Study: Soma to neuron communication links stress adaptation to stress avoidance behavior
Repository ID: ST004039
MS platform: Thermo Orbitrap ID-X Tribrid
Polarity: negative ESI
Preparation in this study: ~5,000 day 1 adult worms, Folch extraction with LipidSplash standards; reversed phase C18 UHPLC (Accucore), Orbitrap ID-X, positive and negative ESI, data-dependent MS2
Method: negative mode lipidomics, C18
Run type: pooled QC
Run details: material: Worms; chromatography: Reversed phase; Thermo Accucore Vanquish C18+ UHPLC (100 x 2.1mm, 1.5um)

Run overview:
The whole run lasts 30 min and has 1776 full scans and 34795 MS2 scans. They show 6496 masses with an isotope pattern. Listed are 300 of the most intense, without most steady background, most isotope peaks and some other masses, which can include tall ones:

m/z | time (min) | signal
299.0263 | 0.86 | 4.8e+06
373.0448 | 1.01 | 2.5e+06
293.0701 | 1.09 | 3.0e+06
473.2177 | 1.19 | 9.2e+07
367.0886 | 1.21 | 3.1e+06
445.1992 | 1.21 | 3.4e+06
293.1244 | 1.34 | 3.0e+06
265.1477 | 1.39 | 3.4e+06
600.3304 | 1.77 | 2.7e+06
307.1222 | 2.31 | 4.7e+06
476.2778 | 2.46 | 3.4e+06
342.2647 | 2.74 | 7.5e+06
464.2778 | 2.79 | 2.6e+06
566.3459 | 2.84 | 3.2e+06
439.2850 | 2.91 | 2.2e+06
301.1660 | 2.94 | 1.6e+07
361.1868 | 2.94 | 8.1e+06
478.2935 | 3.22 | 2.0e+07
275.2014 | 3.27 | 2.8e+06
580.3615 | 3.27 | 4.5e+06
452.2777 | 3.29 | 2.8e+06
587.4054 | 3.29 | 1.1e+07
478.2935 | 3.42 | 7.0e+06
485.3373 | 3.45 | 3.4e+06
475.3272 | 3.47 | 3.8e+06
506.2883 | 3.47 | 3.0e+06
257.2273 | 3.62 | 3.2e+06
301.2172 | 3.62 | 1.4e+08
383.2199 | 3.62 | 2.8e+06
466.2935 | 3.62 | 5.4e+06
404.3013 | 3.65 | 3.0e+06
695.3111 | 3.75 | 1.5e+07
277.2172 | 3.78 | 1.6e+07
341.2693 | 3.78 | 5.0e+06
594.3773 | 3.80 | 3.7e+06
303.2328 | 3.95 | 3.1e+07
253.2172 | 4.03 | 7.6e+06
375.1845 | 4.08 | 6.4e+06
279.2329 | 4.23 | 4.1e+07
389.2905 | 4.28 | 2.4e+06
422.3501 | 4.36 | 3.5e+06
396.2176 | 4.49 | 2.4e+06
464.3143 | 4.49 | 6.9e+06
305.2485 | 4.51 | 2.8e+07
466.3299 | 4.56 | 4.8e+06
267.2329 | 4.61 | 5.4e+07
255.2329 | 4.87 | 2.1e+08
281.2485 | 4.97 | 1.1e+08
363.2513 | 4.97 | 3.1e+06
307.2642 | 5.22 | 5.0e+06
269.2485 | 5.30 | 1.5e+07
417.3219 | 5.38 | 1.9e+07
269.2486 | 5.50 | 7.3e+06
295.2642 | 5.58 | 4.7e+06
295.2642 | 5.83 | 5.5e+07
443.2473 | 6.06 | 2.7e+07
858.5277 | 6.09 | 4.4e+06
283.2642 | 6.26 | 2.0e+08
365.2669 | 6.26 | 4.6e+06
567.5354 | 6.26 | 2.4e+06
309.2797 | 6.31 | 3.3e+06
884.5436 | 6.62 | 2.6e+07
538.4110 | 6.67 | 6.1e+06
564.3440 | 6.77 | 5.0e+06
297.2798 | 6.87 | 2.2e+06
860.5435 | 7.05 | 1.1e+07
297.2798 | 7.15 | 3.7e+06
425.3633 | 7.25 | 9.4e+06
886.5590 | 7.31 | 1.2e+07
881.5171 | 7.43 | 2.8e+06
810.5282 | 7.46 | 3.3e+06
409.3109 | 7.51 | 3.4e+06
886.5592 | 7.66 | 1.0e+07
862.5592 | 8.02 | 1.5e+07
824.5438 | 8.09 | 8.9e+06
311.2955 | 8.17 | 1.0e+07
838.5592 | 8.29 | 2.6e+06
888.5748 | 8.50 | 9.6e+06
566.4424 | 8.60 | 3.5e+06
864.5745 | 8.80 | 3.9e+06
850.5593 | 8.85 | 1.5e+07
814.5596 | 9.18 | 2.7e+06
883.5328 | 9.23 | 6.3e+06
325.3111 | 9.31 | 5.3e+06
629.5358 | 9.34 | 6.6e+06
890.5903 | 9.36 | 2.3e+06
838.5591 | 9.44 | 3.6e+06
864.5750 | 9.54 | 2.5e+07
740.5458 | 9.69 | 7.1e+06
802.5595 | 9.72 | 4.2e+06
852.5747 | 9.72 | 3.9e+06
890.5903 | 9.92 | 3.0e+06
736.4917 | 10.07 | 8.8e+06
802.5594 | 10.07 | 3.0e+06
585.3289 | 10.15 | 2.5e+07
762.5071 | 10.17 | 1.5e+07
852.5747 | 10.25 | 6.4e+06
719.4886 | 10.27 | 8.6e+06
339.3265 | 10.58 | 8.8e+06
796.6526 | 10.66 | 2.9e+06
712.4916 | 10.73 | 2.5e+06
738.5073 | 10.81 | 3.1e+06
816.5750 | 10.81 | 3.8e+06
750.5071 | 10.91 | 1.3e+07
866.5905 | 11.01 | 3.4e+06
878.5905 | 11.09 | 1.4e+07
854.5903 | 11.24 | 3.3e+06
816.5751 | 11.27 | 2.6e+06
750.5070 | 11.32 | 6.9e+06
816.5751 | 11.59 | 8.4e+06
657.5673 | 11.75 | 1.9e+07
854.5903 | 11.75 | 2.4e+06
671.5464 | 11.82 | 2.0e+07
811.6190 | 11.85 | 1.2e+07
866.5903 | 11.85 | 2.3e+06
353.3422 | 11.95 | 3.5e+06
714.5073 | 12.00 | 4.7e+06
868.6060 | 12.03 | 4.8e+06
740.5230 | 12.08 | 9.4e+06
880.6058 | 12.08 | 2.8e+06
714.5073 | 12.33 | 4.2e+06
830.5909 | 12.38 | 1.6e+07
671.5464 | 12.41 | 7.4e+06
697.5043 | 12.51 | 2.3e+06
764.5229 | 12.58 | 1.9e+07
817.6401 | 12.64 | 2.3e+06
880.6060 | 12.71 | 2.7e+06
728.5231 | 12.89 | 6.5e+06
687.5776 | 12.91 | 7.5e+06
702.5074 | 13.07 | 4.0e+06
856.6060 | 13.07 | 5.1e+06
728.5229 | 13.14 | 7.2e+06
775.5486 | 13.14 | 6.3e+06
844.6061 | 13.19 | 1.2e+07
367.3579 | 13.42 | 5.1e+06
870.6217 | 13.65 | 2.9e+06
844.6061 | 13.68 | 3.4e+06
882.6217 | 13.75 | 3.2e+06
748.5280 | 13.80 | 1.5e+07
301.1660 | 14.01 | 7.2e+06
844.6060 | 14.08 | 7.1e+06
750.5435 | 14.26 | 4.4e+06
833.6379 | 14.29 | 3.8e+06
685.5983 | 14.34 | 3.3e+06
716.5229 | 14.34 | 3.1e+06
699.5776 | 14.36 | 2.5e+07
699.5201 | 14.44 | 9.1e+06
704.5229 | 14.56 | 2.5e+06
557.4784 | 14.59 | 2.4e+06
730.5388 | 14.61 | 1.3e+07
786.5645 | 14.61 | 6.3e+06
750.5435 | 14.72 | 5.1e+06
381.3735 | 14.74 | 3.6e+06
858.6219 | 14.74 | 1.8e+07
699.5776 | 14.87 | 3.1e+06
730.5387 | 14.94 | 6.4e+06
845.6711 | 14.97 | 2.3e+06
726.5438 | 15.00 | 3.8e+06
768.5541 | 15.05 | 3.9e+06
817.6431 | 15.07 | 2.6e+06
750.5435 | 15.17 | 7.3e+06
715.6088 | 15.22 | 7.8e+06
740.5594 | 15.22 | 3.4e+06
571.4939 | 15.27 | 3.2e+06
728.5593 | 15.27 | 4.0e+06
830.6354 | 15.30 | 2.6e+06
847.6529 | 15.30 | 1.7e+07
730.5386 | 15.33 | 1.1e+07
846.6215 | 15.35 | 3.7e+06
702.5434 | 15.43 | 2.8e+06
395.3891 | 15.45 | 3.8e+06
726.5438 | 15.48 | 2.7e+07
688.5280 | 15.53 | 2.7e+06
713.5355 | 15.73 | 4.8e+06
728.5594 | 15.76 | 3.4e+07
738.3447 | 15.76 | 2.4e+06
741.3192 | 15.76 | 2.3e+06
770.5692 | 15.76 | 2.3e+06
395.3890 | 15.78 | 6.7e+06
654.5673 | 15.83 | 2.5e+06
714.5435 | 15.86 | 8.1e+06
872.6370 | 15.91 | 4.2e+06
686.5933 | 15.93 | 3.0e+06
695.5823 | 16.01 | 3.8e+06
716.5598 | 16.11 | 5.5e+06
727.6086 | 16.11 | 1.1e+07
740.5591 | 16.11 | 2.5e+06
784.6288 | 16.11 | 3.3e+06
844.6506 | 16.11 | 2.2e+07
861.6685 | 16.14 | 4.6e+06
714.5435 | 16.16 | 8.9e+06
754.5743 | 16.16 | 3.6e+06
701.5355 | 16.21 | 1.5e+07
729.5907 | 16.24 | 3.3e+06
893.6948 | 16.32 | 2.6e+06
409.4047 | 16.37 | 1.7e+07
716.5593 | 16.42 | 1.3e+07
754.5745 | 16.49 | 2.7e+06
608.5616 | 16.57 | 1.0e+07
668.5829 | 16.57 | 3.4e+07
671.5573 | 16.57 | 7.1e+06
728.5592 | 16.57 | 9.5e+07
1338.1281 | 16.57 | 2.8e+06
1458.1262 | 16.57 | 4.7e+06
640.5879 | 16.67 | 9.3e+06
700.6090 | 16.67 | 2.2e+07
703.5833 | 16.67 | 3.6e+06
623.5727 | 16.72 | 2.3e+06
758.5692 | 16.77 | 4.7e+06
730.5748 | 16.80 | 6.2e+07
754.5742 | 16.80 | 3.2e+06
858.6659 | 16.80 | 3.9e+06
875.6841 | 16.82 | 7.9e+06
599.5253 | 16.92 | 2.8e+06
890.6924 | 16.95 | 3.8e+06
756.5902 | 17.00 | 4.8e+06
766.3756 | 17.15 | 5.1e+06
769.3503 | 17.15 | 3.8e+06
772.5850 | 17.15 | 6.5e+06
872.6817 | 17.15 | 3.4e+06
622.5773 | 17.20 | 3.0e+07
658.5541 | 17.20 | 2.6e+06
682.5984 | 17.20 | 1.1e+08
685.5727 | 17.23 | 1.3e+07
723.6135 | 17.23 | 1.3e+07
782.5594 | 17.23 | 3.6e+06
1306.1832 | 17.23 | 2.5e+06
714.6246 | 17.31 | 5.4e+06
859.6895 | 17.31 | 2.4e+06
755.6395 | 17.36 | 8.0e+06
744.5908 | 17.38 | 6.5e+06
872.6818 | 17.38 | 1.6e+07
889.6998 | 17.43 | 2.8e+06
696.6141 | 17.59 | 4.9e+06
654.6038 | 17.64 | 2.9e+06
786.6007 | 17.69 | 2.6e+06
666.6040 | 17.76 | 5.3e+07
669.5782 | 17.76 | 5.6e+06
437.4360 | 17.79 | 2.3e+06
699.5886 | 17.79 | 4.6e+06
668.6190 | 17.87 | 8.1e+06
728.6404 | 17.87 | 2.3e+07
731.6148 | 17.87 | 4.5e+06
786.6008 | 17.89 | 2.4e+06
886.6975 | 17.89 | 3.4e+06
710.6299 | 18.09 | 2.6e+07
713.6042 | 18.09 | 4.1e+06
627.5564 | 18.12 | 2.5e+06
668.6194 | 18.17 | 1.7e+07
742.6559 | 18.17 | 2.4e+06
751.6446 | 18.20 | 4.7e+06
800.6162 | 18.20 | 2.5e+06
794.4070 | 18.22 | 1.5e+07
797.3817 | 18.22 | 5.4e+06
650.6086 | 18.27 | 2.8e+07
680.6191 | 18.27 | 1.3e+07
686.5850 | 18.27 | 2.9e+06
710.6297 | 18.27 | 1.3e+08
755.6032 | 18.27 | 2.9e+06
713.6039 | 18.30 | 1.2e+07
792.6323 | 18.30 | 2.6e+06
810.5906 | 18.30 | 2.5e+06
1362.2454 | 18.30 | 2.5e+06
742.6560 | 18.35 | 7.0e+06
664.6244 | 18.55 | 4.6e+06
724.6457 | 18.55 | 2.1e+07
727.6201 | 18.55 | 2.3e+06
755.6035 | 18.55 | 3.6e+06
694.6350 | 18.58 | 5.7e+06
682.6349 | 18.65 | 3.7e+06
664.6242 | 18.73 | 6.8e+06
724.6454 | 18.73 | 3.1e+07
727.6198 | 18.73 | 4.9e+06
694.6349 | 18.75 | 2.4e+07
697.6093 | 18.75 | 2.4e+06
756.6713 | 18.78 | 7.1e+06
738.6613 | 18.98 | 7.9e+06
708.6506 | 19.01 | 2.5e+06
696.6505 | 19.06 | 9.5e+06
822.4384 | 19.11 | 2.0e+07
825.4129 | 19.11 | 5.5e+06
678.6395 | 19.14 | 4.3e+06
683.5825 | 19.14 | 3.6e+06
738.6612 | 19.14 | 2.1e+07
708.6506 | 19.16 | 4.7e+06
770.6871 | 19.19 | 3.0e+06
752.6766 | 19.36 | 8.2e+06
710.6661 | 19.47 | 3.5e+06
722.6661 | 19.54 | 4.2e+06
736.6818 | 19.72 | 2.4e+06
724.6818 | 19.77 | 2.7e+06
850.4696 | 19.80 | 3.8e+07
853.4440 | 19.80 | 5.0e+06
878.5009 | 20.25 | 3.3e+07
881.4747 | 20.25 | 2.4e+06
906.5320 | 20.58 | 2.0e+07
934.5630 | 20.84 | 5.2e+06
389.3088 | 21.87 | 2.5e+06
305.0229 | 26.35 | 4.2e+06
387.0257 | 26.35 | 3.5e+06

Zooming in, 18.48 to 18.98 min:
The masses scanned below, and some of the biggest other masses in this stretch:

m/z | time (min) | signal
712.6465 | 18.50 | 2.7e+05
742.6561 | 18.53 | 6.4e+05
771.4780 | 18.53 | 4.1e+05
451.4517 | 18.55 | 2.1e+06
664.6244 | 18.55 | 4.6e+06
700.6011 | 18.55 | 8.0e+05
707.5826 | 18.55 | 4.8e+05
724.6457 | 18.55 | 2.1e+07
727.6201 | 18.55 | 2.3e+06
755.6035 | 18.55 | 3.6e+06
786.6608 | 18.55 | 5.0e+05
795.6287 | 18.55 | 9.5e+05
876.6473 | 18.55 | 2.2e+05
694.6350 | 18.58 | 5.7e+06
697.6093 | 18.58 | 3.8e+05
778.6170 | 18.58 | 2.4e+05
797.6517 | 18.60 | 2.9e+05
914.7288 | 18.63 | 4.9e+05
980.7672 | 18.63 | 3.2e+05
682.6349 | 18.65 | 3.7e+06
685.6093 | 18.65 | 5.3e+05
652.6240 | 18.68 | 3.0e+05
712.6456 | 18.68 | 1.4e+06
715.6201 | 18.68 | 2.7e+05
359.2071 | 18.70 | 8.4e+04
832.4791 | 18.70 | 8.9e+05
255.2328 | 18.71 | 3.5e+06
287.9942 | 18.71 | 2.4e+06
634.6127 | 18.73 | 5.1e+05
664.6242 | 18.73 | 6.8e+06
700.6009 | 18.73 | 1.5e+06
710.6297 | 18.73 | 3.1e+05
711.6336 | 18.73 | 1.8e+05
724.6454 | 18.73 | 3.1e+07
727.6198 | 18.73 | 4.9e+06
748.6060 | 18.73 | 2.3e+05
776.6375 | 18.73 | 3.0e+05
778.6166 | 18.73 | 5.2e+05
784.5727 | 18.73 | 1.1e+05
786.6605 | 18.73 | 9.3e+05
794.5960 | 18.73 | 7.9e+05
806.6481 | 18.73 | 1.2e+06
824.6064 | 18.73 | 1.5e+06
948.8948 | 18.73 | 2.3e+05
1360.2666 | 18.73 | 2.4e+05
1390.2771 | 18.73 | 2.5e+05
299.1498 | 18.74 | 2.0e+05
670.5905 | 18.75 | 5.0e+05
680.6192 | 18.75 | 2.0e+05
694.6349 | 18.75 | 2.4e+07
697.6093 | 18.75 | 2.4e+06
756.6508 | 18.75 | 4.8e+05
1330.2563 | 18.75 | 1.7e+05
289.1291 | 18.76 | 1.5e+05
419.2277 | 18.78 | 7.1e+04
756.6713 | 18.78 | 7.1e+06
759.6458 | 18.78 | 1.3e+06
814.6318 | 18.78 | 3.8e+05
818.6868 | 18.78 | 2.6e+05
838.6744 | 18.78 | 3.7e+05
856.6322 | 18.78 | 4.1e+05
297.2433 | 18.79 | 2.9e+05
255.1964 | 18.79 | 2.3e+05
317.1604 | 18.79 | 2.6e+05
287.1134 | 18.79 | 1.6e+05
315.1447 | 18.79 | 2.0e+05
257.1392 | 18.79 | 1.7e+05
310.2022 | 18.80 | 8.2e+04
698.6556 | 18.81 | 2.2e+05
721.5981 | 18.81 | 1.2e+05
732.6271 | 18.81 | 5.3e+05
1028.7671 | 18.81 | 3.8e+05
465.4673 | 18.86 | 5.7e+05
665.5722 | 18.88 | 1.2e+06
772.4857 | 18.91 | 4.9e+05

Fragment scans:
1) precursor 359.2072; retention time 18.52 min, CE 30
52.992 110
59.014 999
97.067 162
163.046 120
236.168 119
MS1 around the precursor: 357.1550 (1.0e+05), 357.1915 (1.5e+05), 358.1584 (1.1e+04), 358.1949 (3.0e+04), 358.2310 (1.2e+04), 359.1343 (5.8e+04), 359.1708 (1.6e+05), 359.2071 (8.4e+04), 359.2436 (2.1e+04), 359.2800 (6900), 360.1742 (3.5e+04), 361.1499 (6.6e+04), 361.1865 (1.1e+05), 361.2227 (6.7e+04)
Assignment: Ion formula C18H31O7-; adduct and structure open.
Peaks:
  97.067 C6H9O-
  59.014 C2H3O2-

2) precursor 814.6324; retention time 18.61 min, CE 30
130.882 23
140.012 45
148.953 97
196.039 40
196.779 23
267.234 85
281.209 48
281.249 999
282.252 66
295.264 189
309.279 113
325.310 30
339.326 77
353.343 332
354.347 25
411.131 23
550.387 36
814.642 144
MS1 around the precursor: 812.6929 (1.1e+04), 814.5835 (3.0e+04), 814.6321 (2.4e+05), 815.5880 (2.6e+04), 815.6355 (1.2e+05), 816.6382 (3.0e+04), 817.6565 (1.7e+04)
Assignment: PE 18:1_23:0, C46H90NO8P, [M-H]-; phosphatidylethanolamine by its class-specific fragments.
Peaks:
  814.642 C46H89NO8P- (precursor)
  353.343 C23H45O2-
  339.326 C22H43O2-
  309.279 C20H37O2-
  295.264 C19H35O2-
  281.249 C18H33O2-
  140.012 C2H7NO4P-

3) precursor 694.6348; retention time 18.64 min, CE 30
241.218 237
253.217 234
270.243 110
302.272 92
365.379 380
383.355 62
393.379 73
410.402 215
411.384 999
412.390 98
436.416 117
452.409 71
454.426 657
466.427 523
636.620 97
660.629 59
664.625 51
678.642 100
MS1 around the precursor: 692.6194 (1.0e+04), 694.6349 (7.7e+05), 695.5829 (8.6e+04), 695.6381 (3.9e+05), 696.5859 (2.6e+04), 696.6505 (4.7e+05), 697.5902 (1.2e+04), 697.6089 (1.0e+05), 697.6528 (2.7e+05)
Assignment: Ion C43H84NO5-, likely [M-H]- of C43H85NO5; structure open.
Peaks:
  664.625 C42H82NO4- loss of CH2O
  466.427 C29H56NO3-
  454.426 C28H56NO3-
  436.416 C28H54NO2-
  411.384 C26H51O3-
  365.379 C25H49O-
  270.243 C16H32NO2-
  253.217 C16H29O2-
  241.218 C15H29O2-

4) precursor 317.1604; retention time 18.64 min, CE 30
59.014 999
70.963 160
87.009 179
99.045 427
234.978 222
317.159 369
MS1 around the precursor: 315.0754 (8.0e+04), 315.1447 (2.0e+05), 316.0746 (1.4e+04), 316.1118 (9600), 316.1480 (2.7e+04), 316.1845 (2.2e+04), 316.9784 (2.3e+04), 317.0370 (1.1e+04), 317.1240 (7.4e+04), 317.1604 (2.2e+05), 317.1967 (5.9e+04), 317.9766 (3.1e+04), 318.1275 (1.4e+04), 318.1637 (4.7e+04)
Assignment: Ion formula C15H25O7-; adduct and structure open. A better scan would help confirm this.
Peaks:
  317.159 C15H25O7- (precursor)
  99.045 C5H7O2-
  87.009 C3H3O3-
  59.014 C2H3O2-

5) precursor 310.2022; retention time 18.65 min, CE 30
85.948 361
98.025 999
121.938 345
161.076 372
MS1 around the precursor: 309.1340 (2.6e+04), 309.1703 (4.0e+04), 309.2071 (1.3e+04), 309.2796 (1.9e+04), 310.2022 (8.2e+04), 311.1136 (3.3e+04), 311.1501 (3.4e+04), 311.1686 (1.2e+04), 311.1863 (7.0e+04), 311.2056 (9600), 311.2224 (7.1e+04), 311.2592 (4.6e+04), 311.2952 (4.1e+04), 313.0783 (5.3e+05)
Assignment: Ion formula probably C17H28NO4-. A better scan would help confirm this. Much of the strong signal is not assigned to this ion.

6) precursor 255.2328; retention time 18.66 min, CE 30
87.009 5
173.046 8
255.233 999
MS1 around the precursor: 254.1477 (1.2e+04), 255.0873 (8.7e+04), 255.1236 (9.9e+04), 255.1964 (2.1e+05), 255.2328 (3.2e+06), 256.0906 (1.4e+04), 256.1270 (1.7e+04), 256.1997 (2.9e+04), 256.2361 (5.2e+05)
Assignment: Ion formula probably C16H31O2-. May be an in-source fragment.

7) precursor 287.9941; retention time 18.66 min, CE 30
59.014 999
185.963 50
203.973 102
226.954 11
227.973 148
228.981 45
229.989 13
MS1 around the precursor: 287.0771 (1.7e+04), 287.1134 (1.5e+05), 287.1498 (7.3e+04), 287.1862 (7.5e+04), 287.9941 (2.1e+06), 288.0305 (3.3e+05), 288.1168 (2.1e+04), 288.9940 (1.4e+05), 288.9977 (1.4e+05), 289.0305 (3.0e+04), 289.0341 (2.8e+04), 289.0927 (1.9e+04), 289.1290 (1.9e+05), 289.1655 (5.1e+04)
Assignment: Losses from the precursor: C2H4O2 to 227.973. Ranked ion formulas (unconfirmed): C8H8N3O5P2-, score 0.67; C6H11NO8PS-, score 0.16. Top candidate: [M-H]- of C8H9N3O5P2. If C8H8N3O5P2-: fragment formulas: 227.973 C6H4N3O3P2-, 203.973 C4H4N3O3P2-, 59.014 C2H3O2-. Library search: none.

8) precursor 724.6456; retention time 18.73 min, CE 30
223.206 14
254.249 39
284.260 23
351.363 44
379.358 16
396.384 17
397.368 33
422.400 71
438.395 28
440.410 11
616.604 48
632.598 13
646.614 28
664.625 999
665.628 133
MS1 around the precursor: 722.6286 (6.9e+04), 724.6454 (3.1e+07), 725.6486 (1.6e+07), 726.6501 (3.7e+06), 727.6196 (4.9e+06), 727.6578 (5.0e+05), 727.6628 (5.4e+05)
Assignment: Ion formula C44H86NO6-; adduct and structure open. Likely class: Sphingolipids.
Peaks:
  664.625 C42H82NO4- loss of C2H4O2
  616.604 C41H78NO2- loss of C3H8O4
  422.400 C27H52NO2-
  351.363 C24H47O-

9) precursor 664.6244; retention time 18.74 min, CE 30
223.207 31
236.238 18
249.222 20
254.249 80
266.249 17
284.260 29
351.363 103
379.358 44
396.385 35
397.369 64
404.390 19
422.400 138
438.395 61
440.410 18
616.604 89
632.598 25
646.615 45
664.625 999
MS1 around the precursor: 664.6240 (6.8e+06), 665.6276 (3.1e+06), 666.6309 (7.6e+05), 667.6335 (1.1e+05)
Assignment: Appears at about the same time as scan 8, and together they fit one molecule, C42H83NO4, as [M+CH3COO]- there and [M-H]- here. That would make the ion C42H82NO4-.
Peaks:
  664.625 C42H82NO4- (precursor)
  646.615 C42H80NO3- loss of H2O
  632.598 C41H78NO3- loss of CH4O
  616.604 C41H78NO2- loss of CH4O2
  440.410 C27H54NO3-
  438.395 C27H52NO3-
  422.400 C27H52NO2-
  404.390 C27H50NO-
  397.369 C25H49O3-
  396.385 C25H50NO2-
  379.358 C25H47O2-
  351.363 C24H47O-
  284.260 C17H34NO2-
  266.249 C17H32NO-
  254.249 C16H32NO-
  249.222 C17H29O-
  236.238 C16H30N-
  223.207 C15H27O-

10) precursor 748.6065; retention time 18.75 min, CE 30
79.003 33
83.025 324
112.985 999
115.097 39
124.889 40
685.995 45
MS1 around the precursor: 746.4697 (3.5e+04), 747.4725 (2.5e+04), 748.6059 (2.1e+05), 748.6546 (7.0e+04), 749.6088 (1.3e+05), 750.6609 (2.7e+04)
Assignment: Ion formula C43H81F3NO5-; adduct and structure open. Another ion of the same compound would help confirm this.
Peaks:
  112.985 C2F3O2-

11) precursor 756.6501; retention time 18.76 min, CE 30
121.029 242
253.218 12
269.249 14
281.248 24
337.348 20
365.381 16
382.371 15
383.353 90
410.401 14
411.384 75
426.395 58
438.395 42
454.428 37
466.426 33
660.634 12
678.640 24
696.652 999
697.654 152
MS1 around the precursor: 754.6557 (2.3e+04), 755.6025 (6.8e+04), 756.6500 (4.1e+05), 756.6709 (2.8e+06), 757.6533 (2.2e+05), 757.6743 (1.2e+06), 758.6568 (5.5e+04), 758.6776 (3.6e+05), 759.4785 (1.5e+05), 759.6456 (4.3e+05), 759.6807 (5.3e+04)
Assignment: Ranked ion formulas (unconfirmed): C48H86NO5-, score 0.96. If C48H86NO5-: assigned ions: 438.395 C27H52NO3-, 426.395 C26H52NO3-, 411.384 C26H51O3-, 383.353 C24H47O3-, 121.029 C7H5O2-. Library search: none. The spectrum may be mixed.

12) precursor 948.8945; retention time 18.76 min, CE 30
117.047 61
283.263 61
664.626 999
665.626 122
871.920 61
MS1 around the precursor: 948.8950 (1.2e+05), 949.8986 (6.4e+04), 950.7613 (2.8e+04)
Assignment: Ion formula probably C60H118NO6-. A better scan would help confirm this.
Peaks:
  664.626 C42H82NO4-

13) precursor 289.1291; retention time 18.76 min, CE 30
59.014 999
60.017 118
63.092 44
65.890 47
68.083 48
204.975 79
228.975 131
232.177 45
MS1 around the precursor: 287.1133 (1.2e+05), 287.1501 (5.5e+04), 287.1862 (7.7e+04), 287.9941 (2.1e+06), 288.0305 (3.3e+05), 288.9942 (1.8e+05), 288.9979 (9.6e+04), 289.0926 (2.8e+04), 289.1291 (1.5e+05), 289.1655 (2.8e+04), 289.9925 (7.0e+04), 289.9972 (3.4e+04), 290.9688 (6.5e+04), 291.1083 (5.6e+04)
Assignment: Ion formula probably C13H21O7-. A better scan would help confirm this. The spectrum may be mixed.
Peaks:
  59.014 C2H3O2-

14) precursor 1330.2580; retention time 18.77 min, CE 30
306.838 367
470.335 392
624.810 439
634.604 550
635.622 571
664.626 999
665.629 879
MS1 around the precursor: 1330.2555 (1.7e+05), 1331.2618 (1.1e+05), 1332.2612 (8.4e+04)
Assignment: Comes out with scan 8, and the two masses fit one molecule, C42H83NO4, as [M+CH3COO]- there and [2M-H]- here. The ion is then C84H165N2O8-.

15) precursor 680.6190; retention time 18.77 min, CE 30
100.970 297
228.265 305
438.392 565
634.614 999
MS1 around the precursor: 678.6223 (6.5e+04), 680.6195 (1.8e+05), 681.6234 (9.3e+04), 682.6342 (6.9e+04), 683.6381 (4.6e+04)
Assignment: Ion formula C42H82NO5-; adduct and structure open.

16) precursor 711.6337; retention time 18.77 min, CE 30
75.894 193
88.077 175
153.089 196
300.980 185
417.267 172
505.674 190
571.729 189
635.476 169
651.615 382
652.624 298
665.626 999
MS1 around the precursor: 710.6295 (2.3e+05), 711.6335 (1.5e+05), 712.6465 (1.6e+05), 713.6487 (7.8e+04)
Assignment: Ion formula probably C43H84NO6-. The selected precursor is its M+1 isotope peak.

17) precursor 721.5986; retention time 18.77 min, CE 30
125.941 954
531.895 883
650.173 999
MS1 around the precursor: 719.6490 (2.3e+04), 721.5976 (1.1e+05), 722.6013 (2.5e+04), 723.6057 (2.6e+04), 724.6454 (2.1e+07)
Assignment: Ion formula probably C44H81O7-. A better scan would help confirm this. Much of the strong signal is not assigned to this ion.

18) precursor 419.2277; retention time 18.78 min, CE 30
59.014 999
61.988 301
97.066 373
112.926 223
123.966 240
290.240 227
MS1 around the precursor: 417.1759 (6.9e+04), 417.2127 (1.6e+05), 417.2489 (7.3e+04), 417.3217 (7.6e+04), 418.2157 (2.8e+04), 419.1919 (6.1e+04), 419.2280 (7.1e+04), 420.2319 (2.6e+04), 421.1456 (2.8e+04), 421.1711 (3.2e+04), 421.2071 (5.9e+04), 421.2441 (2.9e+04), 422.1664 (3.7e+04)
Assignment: Ion formula probably C20H35O9-. A better scan would help confirm this.
Peaks:
  97.066 C6H9O-
  59.014 C2H3O2-

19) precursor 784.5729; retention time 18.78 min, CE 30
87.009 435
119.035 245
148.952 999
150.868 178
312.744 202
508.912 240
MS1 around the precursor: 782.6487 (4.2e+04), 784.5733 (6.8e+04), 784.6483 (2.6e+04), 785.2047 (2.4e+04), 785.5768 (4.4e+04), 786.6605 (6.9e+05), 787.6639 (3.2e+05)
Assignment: No confident formula. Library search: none.

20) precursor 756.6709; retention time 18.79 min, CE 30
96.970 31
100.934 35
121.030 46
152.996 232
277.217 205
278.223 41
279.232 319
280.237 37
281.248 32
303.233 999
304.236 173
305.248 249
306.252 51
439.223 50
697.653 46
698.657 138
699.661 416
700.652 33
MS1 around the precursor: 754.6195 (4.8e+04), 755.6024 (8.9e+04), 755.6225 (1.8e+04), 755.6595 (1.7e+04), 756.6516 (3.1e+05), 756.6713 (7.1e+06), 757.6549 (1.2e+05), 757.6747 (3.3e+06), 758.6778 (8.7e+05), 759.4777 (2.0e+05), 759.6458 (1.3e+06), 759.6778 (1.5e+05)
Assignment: Ion C45H90NO7-, likely [M+CH3COO]- of C43H87NO5; structure open. A better scan would help confirm this.
Peaks:
  305.248 C20H33O2-
  303.233 C20H31O2-
  279.232 C18H31O2-
  277.217 C18H29O2-
  121.030 C7H5O2-

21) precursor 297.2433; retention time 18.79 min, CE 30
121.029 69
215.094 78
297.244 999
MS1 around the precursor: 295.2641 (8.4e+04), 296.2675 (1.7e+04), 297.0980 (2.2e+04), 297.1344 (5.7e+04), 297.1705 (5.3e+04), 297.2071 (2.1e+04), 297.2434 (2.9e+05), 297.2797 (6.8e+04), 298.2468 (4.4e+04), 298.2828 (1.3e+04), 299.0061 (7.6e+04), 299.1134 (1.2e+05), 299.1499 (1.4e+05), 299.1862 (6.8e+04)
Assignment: Ion formula C18H33O3-; adduct and structure open. A better scan would help confirm this.

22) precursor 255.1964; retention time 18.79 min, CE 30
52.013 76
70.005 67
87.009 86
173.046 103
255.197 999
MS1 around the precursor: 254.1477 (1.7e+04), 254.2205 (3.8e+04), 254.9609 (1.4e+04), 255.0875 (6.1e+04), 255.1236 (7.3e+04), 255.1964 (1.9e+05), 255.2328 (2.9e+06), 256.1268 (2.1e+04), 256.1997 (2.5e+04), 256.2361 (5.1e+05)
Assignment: Ion formula probably C15H27O3-. The spectrum may be mixed.

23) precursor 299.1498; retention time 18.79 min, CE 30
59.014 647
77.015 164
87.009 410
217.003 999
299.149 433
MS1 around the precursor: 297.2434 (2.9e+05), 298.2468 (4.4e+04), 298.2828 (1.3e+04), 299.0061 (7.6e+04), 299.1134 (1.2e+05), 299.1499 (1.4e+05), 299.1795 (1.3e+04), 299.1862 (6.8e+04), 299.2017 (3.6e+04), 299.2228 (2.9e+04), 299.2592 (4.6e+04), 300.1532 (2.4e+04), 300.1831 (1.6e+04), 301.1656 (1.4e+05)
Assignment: Ion formula C15H23O6-; adduct and structure open. Another ion of the same compound would help confirm this. The spectrum may be mixed.

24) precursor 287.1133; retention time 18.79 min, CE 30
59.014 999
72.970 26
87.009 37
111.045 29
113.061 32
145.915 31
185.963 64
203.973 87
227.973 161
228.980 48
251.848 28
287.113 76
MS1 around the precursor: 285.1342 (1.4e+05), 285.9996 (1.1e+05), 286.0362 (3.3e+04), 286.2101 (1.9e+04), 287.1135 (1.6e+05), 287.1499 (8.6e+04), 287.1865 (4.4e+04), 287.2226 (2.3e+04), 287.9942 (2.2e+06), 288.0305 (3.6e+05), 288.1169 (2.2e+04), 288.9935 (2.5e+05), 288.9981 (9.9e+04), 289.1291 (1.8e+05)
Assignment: Ion formula probably C13H19O7-.
Peaks:
  287.113 C13H19O7- (precursor)
  59.014 C2H3O2-

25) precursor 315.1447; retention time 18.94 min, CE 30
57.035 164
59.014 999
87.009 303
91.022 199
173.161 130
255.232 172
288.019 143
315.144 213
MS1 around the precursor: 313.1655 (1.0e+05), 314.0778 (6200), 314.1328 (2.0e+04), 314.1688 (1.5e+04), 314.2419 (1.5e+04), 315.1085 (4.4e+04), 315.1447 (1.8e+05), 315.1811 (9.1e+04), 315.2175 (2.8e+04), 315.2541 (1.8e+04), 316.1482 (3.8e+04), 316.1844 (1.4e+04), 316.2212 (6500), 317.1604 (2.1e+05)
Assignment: Ion formula C15H23O7-; adduct and structure open. A better scan would help confirm this. The spectrum may be mixed.
Peaks:
  315.144 C15H23O7- (precursor)
  87.009 C3H3O3-
  59.014 C2H3O2-
  57.035 C3H5O-

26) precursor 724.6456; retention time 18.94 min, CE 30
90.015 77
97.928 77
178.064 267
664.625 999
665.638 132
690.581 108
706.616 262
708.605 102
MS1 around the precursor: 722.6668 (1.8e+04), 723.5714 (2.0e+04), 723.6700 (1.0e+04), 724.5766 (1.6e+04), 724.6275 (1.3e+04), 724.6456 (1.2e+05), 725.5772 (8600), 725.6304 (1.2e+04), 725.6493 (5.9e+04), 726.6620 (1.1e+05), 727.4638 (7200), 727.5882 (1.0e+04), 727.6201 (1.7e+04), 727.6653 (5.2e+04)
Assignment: Ion formula C44H86NO6-; adduct and structure open. A better scan would help confirm this.
Peaks:
  664.625 C42H82NO4- loss of C2H4O2
  178.064 C10H10O3-•

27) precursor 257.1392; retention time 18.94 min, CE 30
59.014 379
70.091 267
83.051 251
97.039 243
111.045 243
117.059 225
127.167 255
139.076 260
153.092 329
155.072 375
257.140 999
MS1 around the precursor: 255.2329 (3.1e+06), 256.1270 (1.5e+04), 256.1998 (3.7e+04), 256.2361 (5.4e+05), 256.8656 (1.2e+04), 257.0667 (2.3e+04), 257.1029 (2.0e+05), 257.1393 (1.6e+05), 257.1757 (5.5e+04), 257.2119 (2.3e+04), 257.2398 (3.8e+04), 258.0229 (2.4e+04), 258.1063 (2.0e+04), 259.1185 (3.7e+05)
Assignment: Ion formula probably C13H21O5-. The spectrum may be mixed.
Peaks:
  257.140 C13H21O5- (precursor)
  155.072 C8H11O3- loss of C5H10O2
  153.092 C9H13O2- loss of C4H8O3
  139.076 C8H11O2- loss of C5H10O3
  111.045 C6H7O2- loss of C7H14O3
  83.051 C5H7O- loss of C8H14O4
  59.014 C2H3O2- loss of C11H18O3

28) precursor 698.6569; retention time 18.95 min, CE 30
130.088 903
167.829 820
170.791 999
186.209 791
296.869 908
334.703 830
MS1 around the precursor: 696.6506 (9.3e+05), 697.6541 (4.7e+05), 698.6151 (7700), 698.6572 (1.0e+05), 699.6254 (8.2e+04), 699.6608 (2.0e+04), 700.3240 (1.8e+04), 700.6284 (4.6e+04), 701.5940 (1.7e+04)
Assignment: Ion formula probably C43H86NO5-. The selected precursor is its M+2 isotope peak.

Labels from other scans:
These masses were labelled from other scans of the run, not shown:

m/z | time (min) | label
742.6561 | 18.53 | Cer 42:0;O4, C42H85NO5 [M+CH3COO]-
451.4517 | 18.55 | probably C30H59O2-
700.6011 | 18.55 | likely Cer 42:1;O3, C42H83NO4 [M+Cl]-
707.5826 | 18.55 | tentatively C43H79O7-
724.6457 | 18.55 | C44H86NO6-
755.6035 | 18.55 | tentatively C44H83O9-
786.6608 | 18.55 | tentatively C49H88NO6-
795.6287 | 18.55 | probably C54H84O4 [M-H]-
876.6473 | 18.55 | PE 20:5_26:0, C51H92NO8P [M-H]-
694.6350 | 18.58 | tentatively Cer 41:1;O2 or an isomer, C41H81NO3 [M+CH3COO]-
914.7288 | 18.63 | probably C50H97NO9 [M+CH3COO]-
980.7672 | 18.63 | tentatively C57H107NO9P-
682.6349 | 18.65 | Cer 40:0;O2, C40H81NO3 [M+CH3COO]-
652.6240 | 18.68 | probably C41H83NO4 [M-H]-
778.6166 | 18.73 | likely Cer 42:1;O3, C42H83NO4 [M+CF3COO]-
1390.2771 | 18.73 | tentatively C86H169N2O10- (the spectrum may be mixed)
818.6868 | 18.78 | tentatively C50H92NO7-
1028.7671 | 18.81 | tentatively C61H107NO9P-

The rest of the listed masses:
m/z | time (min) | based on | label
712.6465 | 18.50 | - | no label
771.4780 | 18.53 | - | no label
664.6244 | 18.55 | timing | probably [M-H]- of the molecule that gives 700.6011 (likely Cer 42:1;O3)
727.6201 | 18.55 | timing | probably [M+NO3]- of the molecule that gives 700.6011 (likely Cer 42:1;O3)
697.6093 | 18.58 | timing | probably [M+NO3]- of the molecule that gives 694.6350 (tentatively Cer 41:1;O2 or an isomer)
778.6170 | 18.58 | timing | probably [M+CF3COO]- of the molecule that gives 700.6011 (likely Cer 42:1;O3)
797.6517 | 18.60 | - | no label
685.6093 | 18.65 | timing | probably [M+NO3]- of the molecule that gives 682.6349 (Cer 40:0;O2)
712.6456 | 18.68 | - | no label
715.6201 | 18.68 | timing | probably [M+NO3]- of the molecule that gives 652.6240 (C41H83NO4)
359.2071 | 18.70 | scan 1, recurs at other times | C18H31O7- (perhaps background, or a peak's tail)
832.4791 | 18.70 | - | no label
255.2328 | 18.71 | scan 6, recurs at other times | tentatively C16H31O2- (perhaps background, or a peak's tail)
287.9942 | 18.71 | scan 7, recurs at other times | no label (perhaps background, or a peak's tail)
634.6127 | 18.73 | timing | probably [M-H]- of the molecule that gives 680.6192 (C41H81NO3)
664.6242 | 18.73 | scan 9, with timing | probably [M-H]- of the molecule that gives 778.6166 (likely Cer 42:1;O3)
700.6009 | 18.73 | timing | probably [M+Cl]- of the molecule that gives 778.6166 (likely Cer 42:1;O3)
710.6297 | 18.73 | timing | probably [M+HCOO]- of the molecule that gives 778.6166 (likely Cer 42:1;O3)
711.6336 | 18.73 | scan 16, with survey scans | probably an isotope peak of 710.6297
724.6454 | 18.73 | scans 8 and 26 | C44H86NO6-
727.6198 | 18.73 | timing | probably [M+NO3]- of the molecule that gives 778.6166 (likely Cer 42:1;O3)
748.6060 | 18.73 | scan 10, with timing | probably C43H81F3NO5-, though it may just be [M+HCOO+HCOONa]- of the molecule that gives 680.6192 (C41H81NO3)
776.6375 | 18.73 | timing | probably [M-H+CH3COONa]- of the molecule that gives 694.6349 (C43H85NO5)
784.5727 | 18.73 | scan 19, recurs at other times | no label (perhaps background, or a peak's tail)
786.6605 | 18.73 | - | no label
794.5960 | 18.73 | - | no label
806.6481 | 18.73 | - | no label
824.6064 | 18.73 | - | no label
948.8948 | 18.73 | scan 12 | tentatively C60H118NO6-
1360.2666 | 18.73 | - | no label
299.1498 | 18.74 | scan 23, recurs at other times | probably C15H23O6- (the spectrum may be mixed) (perhaps background, or a peak's tail)
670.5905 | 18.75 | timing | probably [M+Cl]- of the molecule that gives 680.6192 (C41H81NO3)
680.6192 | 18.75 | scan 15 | probably C42H82NO5-, which with 634.6127, 670.5905 and 697.6093 fits [M+HCOO]- of C41H81NO3
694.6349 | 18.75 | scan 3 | probably C43H85NO5 [M-H]-
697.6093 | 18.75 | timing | probably [M+NO3]- of the molecule that gives 680.6192 (C41H81NO3)
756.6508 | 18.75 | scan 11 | no label
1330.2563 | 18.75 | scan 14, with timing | probably [2M-H]- of the molecule that gives 778.6166 (likely Cer 42:1;O3)
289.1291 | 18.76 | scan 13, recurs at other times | tentatively C13H21O7- (the spectrum may be mixed) (perhaps background, or a peak's tail)
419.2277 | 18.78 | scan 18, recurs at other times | tentatively C20H35O9- (perhaps background, or a peak's tail)
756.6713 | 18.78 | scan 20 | probably C43H87NO5 [M+CH3COO]-
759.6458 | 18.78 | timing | probably [M+NO3]- of the molecule that gives 756.6713 (C43H87NO5)
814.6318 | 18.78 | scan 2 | PE 18:1_23:0, C46H90NO8P [M-H]-
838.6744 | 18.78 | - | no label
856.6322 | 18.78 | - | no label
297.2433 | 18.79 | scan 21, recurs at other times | probably C18H33O3- (perhaps background, or a peak's tail)
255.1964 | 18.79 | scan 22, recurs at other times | tentatively C15H27O3- (the spectrum may be mixed) (perhaps background, or a peak's tail)
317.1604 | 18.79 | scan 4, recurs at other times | probably C15H25O7- (perhaps background, or a peak's tail)
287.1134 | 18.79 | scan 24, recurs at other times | tentatively C13H19O7- (perhaps background, or a peak's tail)
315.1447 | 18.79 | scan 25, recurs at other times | probably C15H23O7- (the spectrum may be mixed) (perhaps background, or a peak's tail)
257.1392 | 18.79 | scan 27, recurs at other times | tentatively C13H21O5- (the spectrum may be mixed) (perhaps background, or a peak's tail)
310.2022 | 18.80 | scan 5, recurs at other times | tentatively C17H28NO4- (the spectrum may be mixed) (perhaps background, or a peak's tail)
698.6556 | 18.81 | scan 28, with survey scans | probably an isotope peak of 694.6349
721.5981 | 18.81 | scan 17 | tentatively C44H81O7- (the spectrum may be mixed)
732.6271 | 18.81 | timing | probably [M+Cl]- of the molecule that gives 756.6713 (C43H87NO5)
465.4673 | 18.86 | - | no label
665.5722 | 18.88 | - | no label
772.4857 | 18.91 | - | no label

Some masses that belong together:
- At 18.55 min, 4 masses probably come from one molecule, likely Cer 42:1;O3 (C42H83NO4): 700.6011 [M+Cl]-, 664.6244 [M-H]-, 727.6201 [M+NO3]- and 778.6170 [M+CF3COO]-.
- At 18.58 min, 2 masses probably come from one molecule, tentatively Cer 41:1;O2 or an isomer (C41H81NO3): 694.6350 [M+CH3COO]- and 697.6093 [M+NO3]-.
- At 18.65 min, 2 masses probably come from one molecule, Cer 40:0;O2 (C40H81NO3): 682.6349 [M+CH3COO]- and 685.6093 [M+NO3]-.
- At 18.68 min, 2 masses probably come from one molecule, C41H83NO4: 652.6240 [M-H]- and 715.6201 [M+NO3]-.
- At 18.73 min, 6 masses probably come from one molecule, likely Cer 42:1;O3 (C42H83NO4): 778.6166 [M+CF3COO]-, 664.6242 [M-H]-, 710.6297 [M+HCOO]-, 700.6009 [M+Cl]-, 727.6198 [M+NO3]- and 1330.2563 [2M-H]-.
- At 18.75 min, 2 masses probably come from one molecule, C43H85NO5: 694.6349 [M-H]- and 776.6375 [M-H+CH3COONa]-.
- At 18.75 min, 4 masses probably come from one molecule, C41H81NO3: 680.6192 [M+HCOO]-, 634.6127 [M-H]-, 670.5905 [M+Cl]- and 697.6093 [M+NO3]-.
- At 18.78 min, 3 masses probably come from one molecule, C43H87NO5: 756.6713 [M+CH3COO]-, 732.6271 [M+Cl]- and 759.6458 [M+NO3]-.